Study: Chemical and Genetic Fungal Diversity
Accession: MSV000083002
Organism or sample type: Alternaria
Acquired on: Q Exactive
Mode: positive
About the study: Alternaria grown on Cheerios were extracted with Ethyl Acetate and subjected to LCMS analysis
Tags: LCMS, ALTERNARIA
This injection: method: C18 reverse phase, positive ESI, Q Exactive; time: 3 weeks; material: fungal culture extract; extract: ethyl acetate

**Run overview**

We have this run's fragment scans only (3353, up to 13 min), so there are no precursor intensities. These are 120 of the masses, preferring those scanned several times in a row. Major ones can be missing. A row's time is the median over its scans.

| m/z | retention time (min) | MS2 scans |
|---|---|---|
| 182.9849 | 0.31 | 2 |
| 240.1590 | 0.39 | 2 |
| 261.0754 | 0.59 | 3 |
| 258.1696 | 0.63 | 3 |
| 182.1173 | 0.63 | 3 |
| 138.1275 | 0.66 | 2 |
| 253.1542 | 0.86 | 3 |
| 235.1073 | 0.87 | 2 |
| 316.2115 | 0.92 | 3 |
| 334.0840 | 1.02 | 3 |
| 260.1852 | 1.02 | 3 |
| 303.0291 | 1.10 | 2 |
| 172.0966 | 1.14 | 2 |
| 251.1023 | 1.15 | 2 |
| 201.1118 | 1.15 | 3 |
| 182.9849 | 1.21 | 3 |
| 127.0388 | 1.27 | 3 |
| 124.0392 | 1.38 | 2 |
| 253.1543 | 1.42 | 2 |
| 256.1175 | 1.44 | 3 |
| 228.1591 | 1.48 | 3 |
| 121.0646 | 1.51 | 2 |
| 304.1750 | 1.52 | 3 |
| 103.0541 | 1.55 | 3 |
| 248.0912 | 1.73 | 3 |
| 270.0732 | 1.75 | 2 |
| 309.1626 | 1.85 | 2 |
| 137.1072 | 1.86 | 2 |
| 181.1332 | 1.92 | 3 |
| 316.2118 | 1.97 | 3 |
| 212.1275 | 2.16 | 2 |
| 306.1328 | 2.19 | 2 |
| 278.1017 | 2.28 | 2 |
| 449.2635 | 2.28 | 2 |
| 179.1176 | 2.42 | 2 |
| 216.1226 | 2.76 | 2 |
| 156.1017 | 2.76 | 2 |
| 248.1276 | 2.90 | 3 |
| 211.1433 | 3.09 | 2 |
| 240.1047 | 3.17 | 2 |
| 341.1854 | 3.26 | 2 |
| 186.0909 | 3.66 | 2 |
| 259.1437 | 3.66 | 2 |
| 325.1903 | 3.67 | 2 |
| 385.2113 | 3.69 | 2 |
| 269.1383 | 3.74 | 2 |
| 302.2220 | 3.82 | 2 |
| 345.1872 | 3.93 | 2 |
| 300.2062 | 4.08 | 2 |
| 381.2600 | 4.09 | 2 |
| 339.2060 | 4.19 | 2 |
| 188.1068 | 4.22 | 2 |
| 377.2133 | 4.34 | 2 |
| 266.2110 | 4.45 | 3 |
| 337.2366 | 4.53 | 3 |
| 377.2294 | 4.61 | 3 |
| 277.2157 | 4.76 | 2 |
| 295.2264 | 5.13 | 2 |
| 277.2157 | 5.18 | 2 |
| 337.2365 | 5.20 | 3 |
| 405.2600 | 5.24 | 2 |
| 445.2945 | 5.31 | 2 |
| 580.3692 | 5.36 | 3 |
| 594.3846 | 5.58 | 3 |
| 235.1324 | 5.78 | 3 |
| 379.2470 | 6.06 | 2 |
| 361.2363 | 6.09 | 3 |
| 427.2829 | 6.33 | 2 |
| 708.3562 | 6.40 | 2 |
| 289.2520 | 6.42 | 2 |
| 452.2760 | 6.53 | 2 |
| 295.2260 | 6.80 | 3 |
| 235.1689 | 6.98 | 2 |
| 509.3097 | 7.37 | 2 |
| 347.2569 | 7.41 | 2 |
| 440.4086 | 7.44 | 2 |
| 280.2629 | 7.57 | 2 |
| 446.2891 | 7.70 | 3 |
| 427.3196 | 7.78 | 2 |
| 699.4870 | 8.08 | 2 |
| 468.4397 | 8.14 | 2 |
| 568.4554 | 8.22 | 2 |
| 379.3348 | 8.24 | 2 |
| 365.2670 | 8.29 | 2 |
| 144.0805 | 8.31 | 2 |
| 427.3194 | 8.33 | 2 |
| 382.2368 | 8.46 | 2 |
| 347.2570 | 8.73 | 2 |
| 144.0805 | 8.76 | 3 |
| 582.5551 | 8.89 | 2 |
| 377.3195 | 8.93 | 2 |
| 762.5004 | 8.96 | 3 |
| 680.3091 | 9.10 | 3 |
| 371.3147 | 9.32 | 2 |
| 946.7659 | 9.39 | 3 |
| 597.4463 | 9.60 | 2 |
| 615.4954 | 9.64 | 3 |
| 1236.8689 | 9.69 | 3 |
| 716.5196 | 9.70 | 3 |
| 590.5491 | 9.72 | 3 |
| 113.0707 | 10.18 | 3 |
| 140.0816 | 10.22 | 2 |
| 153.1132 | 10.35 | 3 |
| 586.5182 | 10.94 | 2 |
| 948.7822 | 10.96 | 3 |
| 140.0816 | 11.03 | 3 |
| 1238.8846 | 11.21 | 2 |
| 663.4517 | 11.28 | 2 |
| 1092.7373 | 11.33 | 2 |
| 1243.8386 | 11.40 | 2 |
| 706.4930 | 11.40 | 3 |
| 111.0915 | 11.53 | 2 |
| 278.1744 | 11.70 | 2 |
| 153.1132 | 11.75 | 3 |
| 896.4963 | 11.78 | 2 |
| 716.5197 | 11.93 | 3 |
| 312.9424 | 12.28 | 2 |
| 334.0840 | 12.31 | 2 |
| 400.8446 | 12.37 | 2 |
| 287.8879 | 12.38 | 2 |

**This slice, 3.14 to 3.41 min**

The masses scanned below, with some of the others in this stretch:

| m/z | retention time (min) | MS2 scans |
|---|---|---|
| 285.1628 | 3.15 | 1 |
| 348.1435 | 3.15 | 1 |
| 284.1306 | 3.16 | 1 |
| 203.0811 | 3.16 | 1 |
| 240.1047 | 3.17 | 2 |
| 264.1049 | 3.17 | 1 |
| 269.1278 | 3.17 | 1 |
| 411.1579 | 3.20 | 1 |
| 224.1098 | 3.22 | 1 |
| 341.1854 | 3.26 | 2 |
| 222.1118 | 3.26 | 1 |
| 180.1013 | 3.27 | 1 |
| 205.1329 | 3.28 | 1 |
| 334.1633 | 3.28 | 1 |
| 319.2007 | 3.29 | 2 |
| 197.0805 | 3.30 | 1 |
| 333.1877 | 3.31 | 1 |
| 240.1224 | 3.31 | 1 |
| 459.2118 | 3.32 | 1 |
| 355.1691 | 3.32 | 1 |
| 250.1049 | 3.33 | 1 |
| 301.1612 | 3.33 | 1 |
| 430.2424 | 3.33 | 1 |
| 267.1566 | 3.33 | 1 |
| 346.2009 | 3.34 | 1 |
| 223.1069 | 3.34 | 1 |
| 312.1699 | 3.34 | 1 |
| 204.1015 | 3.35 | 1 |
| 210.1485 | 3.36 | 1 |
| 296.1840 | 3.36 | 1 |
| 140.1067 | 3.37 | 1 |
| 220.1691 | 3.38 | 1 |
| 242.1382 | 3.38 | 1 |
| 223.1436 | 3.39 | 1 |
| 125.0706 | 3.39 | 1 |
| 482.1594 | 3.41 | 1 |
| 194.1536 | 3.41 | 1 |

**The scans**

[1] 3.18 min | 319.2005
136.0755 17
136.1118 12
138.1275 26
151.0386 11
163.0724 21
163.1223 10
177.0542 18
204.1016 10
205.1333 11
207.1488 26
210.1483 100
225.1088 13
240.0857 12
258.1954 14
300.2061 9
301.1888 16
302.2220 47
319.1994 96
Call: Ion formula probably C18H27N2O3+. (p = 0.68).
Fragment ions:
  136.0755 C8H10NO+
  136.1118 C9H14N+
  138.1275 C9H16N+
  151.0386 C8H7O3+
  163.1223 C10H15N2+
  177.0542 C10H9O3+
  204.1016 C12H14NO2+
  205.1333 C12H17N2O+
  207.1488 C12H19N2O+
  210.1483 C12H20NO2+
  319.1994 C18H27N2O3+ (precursor)

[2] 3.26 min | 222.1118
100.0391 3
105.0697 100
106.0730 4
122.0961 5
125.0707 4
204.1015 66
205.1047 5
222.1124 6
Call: Likely O=C(O)CCC(=O)NCCc1ccccc1 (C12H15NO3, [M+H]+). (p = 0.75).
Ranked candidates for C12H15NO3 [M+H]+:
  O=C(O)CCC(=O)NCCc1ccccc1 75%
  none of these 25%
Fragment ions:
  105.0697 C8H9+ from *CCc1ccccc1
  122.0961 C8H12N+ from *NCCc1ccccc1
  204.1015 C12H14NO2+ (H2O lost)
  222.1124 C12H16NO3+ (precursor)

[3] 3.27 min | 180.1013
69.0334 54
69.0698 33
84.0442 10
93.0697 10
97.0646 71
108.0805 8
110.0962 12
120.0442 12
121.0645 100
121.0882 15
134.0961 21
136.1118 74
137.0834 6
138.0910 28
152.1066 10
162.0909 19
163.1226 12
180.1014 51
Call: Composition C10H14NO2+; not identified further. (p = 0.98).
Fragment ions:
  69.0334 C4H5O+
  69.0698 C5H9+
  84.0442 C4H6NO+ (C6H8O lost)
  93.0697 C7H9+ (C3H5NO2 lost)
  97.0646 C6H9O+ (C4H5NO lost)
  108.0805 C7H10N+ (C3H4O2 lost)
  110.0962 C7H12N+ (C3H2O2 lost)
  120.0442 C7H6NO+ (C3H8O lost)
  121.0645 C8H9O+ (C2H5NO lost)
  121.0882 C8H11N+•
  134.0961 C9H12N+ (CH2O2 lost)
  136.1118 C9H14N+ (CO2 lost)
  138.0910 C8H12NO+ (C2H2O lost)
  152.1066 C9H14NO+ (CO lost)
  162.0909 C10H12NO+ (H2O lost)
  180.1014 C10H14NO2+ (precursor)

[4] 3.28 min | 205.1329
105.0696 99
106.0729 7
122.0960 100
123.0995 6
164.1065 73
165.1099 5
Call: Composition C12H17N2O+; not identified further. (p = 1.00).
Fragment ions:
  105.0696 C8H9+
  122.0960 C8H12N+ (C4H5NO lost)
  164.1065 C10H14NO+ (C2H3N lost)

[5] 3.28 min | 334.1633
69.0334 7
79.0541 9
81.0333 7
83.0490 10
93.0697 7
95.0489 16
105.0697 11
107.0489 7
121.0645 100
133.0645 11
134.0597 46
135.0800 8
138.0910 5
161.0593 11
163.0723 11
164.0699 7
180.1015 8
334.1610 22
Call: Likely formula C18H23NO5 ([M+H]+, ion C18H24NO5+). (p = 0.95).
Fragment ions:
  69.0334 C4H5O+
  79.0541 C6H7+
  81.0333 C5H5O+
  83.0490 C5H7O+
  93.0697 C7H9+
  95.0489 C6H7O+
  105.0697 C8H9+
  107.0489 C7H7O+
  121.0645 C8H9O+
  133.0645 C9H9O+
  134.0597 C8H8NO+
  135.0800 C9H11O+
  138.0910 C8H12NO+
  161.0593 C10H9O2+
  164.0699 C9H10NO2+
  180.1015 C10H14NO2+
  334.1610 C18H24NO5+ (precursor)

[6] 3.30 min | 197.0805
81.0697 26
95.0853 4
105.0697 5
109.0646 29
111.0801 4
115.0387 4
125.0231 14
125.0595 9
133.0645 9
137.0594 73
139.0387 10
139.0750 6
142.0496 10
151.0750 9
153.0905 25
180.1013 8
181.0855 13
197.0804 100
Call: Likely formula C10H12O4 ([M+H]+, ion C10H13O4+). (p = 0.92).
Fragment ions:
  81.0697 C6H9+
  95.0853 C7H11+
  105.0697 C8H9+ (C2H4O4 lost)
  109.0646 C7H9O+ (C3H4O3 lost)
  111.0801 C7H11O+ (C3H2O3 lost)
  115.0387 C5H7O3+ (C5H6O lost)
  125.0231 C6H5O3+ (C4H8O lost)
  125.0595 C7H9O2+ (C3H4O2 lost)
  133.0645 C9H9O+ (CH2O2 + H2O lost)
  137.0594 C8H9O2+ (C2H4O2 lost)
  139.0387 C7H7O3+ (C3H6O lost)
  139.0750 C8H11O2+ (C2H2O2 lost)
  151.0750 C9H11O2+ (CH2O2 lost)
  153.0905 C9H13O2+ (CO2 lost)
  197.0804 C10H13O4+ (precursor)

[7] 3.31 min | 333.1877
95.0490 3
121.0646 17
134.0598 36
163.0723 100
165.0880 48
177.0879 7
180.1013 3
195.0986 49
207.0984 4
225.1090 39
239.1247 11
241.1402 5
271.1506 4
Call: Likely formula C12H24N6O5 ([M+H]+, ion C12H25N6O5+). (p = 0.95).
Ranked candidates for C12H24N6O5 [M+H]+:
  COCN(COC)c1nc(NCO)nc(N(COC)COC)n1 47%
  COCNc1nc(N(CO)COC)nc(N(COC)COC)n1 30%
  none of these 23%
Fragment ions:
  121.0646 C8H9O+
  134.0598 C8H8NO+
  163.0723 C6H7N6+
  165.0880 C6H9N6+
  177.0879 C7H9N6+
  239.1247 C9H15N6O2+
  241.1402 C9H17N6O2+ (C3H8O3 lost)
  271.1506 C10H19N6O3+ (C2H6O2 lost)

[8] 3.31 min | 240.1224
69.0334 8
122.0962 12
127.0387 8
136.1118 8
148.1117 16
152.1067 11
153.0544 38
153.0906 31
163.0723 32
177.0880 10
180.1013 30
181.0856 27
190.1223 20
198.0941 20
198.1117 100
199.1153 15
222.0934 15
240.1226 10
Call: Composition C12H18NO4+; not identified further. (p = 0.95).
Fragment ions:
  69.0334 C4H5O+
  122.0962 C8H12N+
  127.0387 C6H7O3+
  136.1118 C9H14N+
  148.1117 C10H14N+ (C2H4O4 lost)
  152.1067 C9H14NO+ (C3H4O3 lost)
  153.0544 C8H9O3+ (C4H9NO lost)
  153.0906 C9H13O2+ (C3H5NO2 lost)
  180.1013 C10H14NO2+ (C2H4O2 lost)
  181.0856 C10H13O3+ (C2H5NO lost)
  198.1117 C10H16NO3+ (C2H2O lost)
  240.1226 C12H18NO4+ (precursor)

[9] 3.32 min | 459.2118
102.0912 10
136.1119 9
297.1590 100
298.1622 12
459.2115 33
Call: Precursor loses C6H10O5 to 297.1590. Low-mass fragments fit 136.1119 C9H14N+, 102.0912 C5H12NO+. No formula scored well. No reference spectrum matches.

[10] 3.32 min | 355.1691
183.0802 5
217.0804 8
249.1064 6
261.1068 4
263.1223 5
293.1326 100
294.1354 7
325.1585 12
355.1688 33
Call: Elutes with scan 7, and the two masses fit one molecule, C12H24N6O5, as [M+H]+ there and [M+Na]+ here. That would make the ion C12H24N6NaO5+.
Ranked candidates for C12H24N6O5 [M+Na]+:
  COCN(COC)c1nc(NCO)nc(N(COC)COC)n1 20%
  COCNc1nc(N(CO)COC)nc(N(COC)COC)n1 15%
  none of these 65%
Fragment ions:
  249.1064 C8H14N6NaO2+
  263.1223 C9H16N6NaO2+ (C3H8O3 lost)
  293.1326 C10H18N6NaO3+ (C2H6O2 lost)
  325.1585 C11H22N6NaO4+ (CH2O lost)
  355.1688 C12H24N6NaO5+ (precursor)

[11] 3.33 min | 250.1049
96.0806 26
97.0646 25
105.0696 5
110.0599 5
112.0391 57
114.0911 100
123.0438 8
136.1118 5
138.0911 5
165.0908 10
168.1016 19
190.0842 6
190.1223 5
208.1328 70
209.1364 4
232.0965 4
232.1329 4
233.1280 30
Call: Ion formula probably C11H17NNaO4+. This ion alone may not settle the call. (p = 0.59).
Fragment ions:
  96.0806 C6H10N+
  97.0646 C6H9O+
  105.0696 C8H9+
  110.0599 C6H8NO+
  112.0391 C5H6NO2+
  114.0911 C6H12NO+
  123.0438 C7H7O2+
  136.1118 C9H14N+
  138.0911 C8H12NO+
  165.0908 C10H13O2+ (CH4NNaO2 lost)
  168.1016 C9H14NO2+ (C2H3NaO2 lost)
  190.0842 C9H13NNaO2+ (C2H4O2 lost)

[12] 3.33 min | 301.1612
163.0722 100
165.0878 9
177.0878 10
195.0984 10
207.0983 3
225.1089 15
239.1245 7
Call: Likely formula C11H20N6O4 ([M+H]+, ion C11H21N6O4+). (p = 0.94).
Ranked candidates:
  COCNc1nc(N(CO)COC)nc(N(CO)COC)n1 as [M+H-H2O]+ 18%
  COCNc1nc(NC(C)=O)nc(N(COC)COC)n1 as [M+H]+ 7%
  COCN(CO)c1nc(NCO)nc(N(COC)COC)n1 as [M+H-H2O]+ 6%
  COCNc1nc(N(C)COC)nc(N(C=O)COC)n1 as [M+H]+ 4%
  none of these 65%
Fragment ions:
  163.0722 C6H7N6+
  165.0878 C6H9N6+
  195.0984 C7H11N6O+
  225.1089 C8H13N6O2+ (C3H8O2 lost)
  239.1245 C9H15N6O2+ (C2H6O2 lost)

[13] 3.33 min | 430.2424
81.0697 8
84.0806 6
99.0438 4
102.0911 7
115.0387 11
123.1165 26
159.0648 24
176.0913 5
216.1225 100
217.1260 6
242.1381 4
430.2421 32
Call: Likely COC(=O)CCC(=O)OCCN1C(C)(C)CC(OC(=O)CCC(=O)OC)CC1(C)C (C21H35NO8, [M+H]+). (p = 0.78). Class: Carboxylic acids and derivatives.
Ranked candidates for C21H35NO8 [M+H]+:
  COC(=O)CCC(=O)OCCN1C(C)(C)CC(OC(=O)CCC(=O)OC)CC1(C)C 78%
  none of these 22%
Fragment ions:
  81.0697 C6H9+
  84.0806 C5H10N+ tetrahydropyridinium (piperidine type)
  102.0911 C5H12NO+
  115.0387 C5H7O3+ from *C(=O)CCC(=O)OC
  123.1165 C9H15+
  159.0648 C7H11O4+ from *CCOC(=O)CCC(=O)OC
  176.0913 C7H14NO4+
  216.1225 C10H18NO4+
  242.1381 C12H20NO4+
  430.2421 C21H36NO8+ (precursor)

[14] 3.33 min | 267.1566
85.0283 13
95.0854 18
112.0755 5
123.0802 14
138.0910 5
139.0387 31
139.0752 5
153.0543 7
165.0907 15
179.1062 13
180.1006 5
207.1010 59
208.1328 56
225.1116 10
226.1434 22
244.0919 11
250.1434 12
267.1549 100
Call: Ion formula probably C13H24NaO4+. This ion alone may not settle the call.

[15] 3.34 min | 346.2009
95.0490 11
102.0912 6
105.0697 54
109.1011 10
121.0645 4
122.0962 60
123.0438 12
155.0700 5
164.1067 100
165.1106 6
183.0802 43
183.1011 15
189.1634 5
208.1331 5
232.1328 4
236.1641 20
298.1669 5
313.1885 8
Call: Ion formula probably C20H28NO4+. (p = 0.81).
Fragment ions:
  95.0490 C6H7O+
  102.0912 C5H12NO+
  105.0697 C8H9+
  109.1011 C8H13+
  121.0645 C8H9O+
  122.0962 C8H12N+
  123.0438 C7H7O2+
  155.0700 C8H11O3+
  164.1067 C10H14NO+
  183.0802 C13H11O+
  183.1011 C10H15O3+
  189.1634 C14H21+
  208.1331 C12H18NO2+
  232.1328 C14H18NO2+
  236.1641 C14H22NO2+

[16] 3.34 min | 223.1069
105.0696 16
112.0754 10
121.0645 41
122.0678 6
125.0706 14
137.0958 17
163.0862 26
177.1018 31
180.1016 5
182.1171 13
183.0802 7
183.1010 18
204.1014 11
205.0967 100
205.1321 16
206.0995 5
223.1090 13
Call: Likely formula C11H14N2O3 ([M+H]+, ion C11H15N2O3+). (p = 0.88).
Fragment ions:
  105.0696 C8H9+
  112.0754 C6H10NO+
  121.0645 C8H9O+
  125.0706 C6H9N2O+ (C5H6O2 lost)
  137.0958 C9H13O+ (C2H2N2O2 lost)
  163.0862 C9H11N2O+ (C2H4O2 lost)
  177.1018 C10H13N2O+ (CH2O2 lost)
  180.1016 C10H14NO2+ (HNCO lost)
  183.1010 C10H15O3+ (CN2 lost)
  205.0967 C11H13N2O2+ (H2O lost)
  223.1090 C11H15N2O3+ (precursor)

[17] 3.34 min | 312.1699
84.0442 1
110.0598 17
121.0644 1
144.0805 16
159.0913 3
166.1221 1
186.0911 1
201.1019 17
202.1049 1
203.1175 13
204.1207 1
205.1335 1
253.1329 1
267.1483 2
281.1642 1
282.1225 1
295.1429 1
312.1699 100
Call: Composition C18H22N3O2+; not identified further. (p = 0.99).
Fragment ions:
  84.0442 C4H6NO+
  110.0598 C6H8NO+
  121.0644 C8H9O+
  144.0805 C10H10N+
  159.0913 C10H11N2+
  166.1221 C10H16NO+
  186.0911 C12H12NO+
  201.1019 C12H13N2O+
  203.1175 C12H15N2O+
  205.1335 C12H17N2O+
  253.1329 C16H17N2O+ (C2H5NO lost)
  267.1483 C17H19N2O+ (CH3NO lost)
  282.1225 C16H16N3O2+ (C2H6 lost)
  295.1429 C18H19N2O2+ (NH3 lost)
  312.1699 C18H22N3O2+ (precursor)

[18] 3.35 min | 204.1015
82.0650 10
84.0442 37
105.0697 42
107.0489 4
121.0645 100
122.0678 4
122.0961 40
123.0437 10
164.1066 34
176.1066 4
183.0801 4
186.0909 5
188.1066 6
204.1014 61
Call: Composition C12H14NO2+; not identified further. (p = 0.99).
Fragment ions:
  82.0650 C5H8N+
  84.0442 C4H6NO+
  105.0697 C8H9+ (C4H5NO2 lost)
  107.0489 C7H7O+ (C5H7NO lost)
  121.0645 C8H9O+ (C4H5NO lost)
  122.0961 C8H12N+ (C4H2O2 lost)
  123.0437 C7H7O2+ (C5H7N lost)
  176.1066 C11H14NO+ (CO lost)
  186.0909 C12H12NO+ (H2O lost)
  204.1014 C12H14NO2+ (precursor)

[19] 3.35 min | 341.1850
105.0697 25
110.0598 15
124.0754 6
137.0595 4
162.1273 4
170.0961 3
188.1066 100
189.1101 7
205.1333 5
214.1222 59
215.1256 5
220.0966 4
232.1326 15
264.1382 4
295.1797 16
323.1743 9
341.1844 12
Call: Likely formula C20H24N2O3 ([M+H]+, ion C20H25N2O3+). (p = 0.84).
Fragment ions:
  105.0697 C8H9+
  110.0598 C6H8NO+
  124.0754 C7H10NO+
  188.1066 C12H14NO+
  205.1333 C12H17N2O+
  214.1222 C14H16NO+
  232.1326 C14H18NO2+
  295.1797 C19H23N2O+ (CH2O2 lost)
  323.1743 C20H23N2O2+ (H2O lost)
  341.1844 C20H25N2O3+ (precursor)

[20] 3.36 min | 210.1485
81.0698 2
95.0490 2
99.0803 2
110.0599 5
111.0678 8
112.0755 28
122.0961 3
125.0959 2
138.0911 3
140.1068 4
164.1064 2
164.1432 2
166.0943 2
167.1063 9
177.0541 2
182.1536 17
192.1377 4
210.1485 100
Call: Likely formula C12H19NO2 ([M+H]+, ion C12H20NO2+). (p = 0.93).
Fragment ions:
  81.0698 C6H9+
  95.0490 C6H7O+
  99.0803 C6H11O+
  110.0599 C6H8NO+
  112.0755 C6H10NO+ (C6H10O lost)
  122.0961 C8H12N+ (C4H8O2 lost)
  125.0959 C8H13O+ (C4H7NO lost)
  138.0911 C8H12NO+ (C4H8O lost)
  140.1068 C8H14NO+ (C4H6O lost)
  164.1064 C10H14NO+ (C2H6O lost)
  164.1432 C11H18N+ (CH2O2 lost)
  167.1063 C10H15O2+ (C2H5N lost)
  182.1536 C11H20NO+ (CO lost)
  192.1377 C12H18NO+ (H2O lost)
  210.1485 C12H20NO2+ (precursor)

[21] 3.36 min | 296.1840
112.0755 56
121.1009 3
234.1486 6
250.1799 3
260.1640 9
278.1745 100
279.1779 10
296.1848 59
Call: Ion C16H26NO4+; neutral C16H25NO4, RDBE 5; structure open.
Fragment ions:
  112.0755 C6H10NO+
  234.1486 C14H20NO2+ (C2H6O2 lost)
  260.1640 C16H22NO2+ (2 H2O lost)
  278.1745 C16H24NO3+ (H2O lost)
  296.1848 C16H26NO4+ (precursor)

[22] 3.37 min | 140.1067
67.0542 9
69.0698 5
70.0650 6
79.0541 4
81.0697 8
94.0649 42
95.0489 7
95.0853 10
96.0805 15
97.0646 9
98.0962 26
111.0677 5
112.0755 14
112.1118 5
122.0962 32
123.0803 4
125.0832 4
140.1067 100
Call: Composition C8H14NO+; not identified further. (p = 1.00).
Fragment ions:
  67.0542 C5H7+ (C3H7NO lost)
  69.0698 C5H9+ (C3H5NO lost)
  70.0650 C4H8N+ (C4H6O lost)
  79.0541 C6H7+ (C2H7NO lost)
  81.0697 C6H9+ (C2H5NO lost)
  94.0649 C6H8N+ (C2H6O lost)
  95.0489 C6H7O+ (C2H7N lost)
  95.0853 C7H11+ (CH3NO lost)
  96.0805 C6H10N+ (C2H4O lost)
  97.0646 C6H9O+ (C2H5N lost)
  98.0962 C6H12N+ (C2H2O lost)
  112.0755 C6H10NO+ (C2H4 lost)
  112.1118 C7H14N+ (CO lost)
  122.0962 C8H12N+ (H2O lost)
  123.0803 C8H11O+ (NH3 lost)
  140.1067 C8H14NO+ (precursor)

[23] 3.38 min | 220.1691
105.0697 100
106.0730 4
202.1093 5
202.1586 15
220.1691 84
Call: Likely formula C14H21NO ([M+H]+, ion C14H22NO+). (p = 0.95).
Ranked candidates for C14H21NO [M+H]+:
  3-methyl-N-(2-phenylethyl)pentanamide, CCC(C)CC(=O)NCCc1ccccc1 7%
  Phenylethylamide 219.2, CCCCCC(=O)NCCc1ccccc1 5%
  none of these 88%
Fragment ions:
  105.0697 C8H9+
  202.1586 C14H20N+ (H2O lost)
  220.1691 C14H22NO+ (precursor)

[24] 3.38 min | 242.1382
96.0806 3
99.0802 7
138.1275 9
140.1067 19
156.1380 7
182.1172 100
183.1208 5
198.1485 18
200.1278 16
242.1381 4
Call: Likely formula C12H19NO4 ([M+H]+, ion C12H20NO4+). (p = 0.74).
Fragment ions:
  99.0802 C6H11O+
  138.1275 C9H16N+
  140.1067 C8H14NO+
  156.1380 C9H18NO+ (C3H2O3 lost)
  182.1172 C10H16NO2+ (C2H4O2 lost)
  198.1485 C11H20NO2+ (CO2 lost)
  200.1278 C10H18NO3+ (C2H2O lost)
  242.1381 C12H20NO4+ (precursor)

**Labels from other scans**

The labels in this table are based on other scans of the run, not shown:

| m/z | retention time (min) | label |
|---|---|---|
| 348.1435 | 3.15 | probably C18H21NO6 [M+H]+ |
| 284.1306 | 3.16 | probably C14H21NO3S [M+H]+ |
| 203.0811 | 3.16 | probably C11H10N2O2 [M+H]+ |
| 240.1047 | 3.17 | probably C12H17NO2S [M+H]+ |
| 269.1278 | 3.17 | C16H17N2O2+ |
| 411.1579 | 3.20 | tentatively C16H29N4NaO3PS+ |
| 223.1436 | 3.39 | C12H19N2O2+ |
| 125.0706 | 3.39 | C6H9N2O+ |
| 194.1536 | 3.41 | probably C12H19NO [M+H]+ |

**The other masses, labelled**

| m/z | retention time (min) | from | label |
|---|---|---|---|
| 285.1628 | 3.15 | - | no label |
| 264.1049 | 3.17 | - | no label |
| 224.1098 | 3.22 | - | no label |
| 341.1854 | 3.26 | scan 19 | probably C20H24N2O3 [M+H]+ |
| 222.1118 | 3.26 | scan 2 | likely O=C(O)CCC(=O)NCCc1ccccc1, C12H15NO3 [M+H]+ |
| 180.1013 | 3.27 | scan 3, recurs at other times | C10H14NO2+ (perhaps background, or a peak's tail) |
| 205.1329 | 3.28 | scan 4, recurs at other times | C12H17N2O+ (perhaps background, or a peak's tail) |
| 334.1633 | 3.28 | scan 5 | probably C18H23NO5 [M+H]+ |
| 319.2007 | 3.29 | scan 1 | tentatively C18H27N2O3+ |
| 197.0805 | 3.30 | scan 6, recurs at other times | probably C10H12O4 [M+H]+ (perhaps background, or a peak's tail) |
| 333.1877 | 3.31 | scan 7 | probably C12H24N6O5 [M+H]+ |
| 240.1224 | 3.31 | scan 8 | C12H18NO4+ |
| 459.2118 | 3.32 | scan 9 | no label |
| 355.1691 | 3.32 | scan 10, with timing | probably [M+Na]+ of the molecule that gives 333.1877 (C12H24N6O5) |
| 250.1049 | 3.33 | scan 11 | tentatively C11H17NNaO4+ |
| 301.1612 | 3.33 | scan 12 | probably C11H20N6O4 [M+H]+ |
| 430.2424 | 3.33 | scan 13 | likely COC(=O)CCC(=O)OCCN1C(C)(C)CC(OC(=O)CCC(=O)OC)CC1(C)C, C21H35NO8 [M+H]+, usually a lab contaminant |
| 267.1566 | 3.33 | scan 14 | tentatively C13H24NaO4+ |
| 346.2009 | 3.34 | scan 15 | tentatively C20H28NO4+ |
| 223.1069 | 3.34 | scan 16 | probably C11H14N2O3 [M+H]+ |
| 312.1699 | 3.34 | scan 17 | C18H22N3O2+ |
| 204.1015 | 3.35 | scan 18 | C12H14NO2+ |
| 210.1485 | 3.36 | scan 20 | probably C12H19NO2 [M+H]+ |
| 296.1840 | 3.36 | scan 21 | C16H26NO4+ |
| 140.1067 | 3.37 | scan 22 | C8H14NO+ |
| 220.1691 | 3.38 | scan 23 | probably C14H21NO [M+H]+ |
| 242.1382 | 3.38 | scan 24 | probably C12H19NO4 [M+H]+ |
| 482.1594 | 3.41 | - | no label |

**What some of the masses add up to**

- At 3.31 min, 2 masses probably come from one molecule, C12H24N6O5: 333.1877 [M+H]+ and 355.1691 [M+Na]+.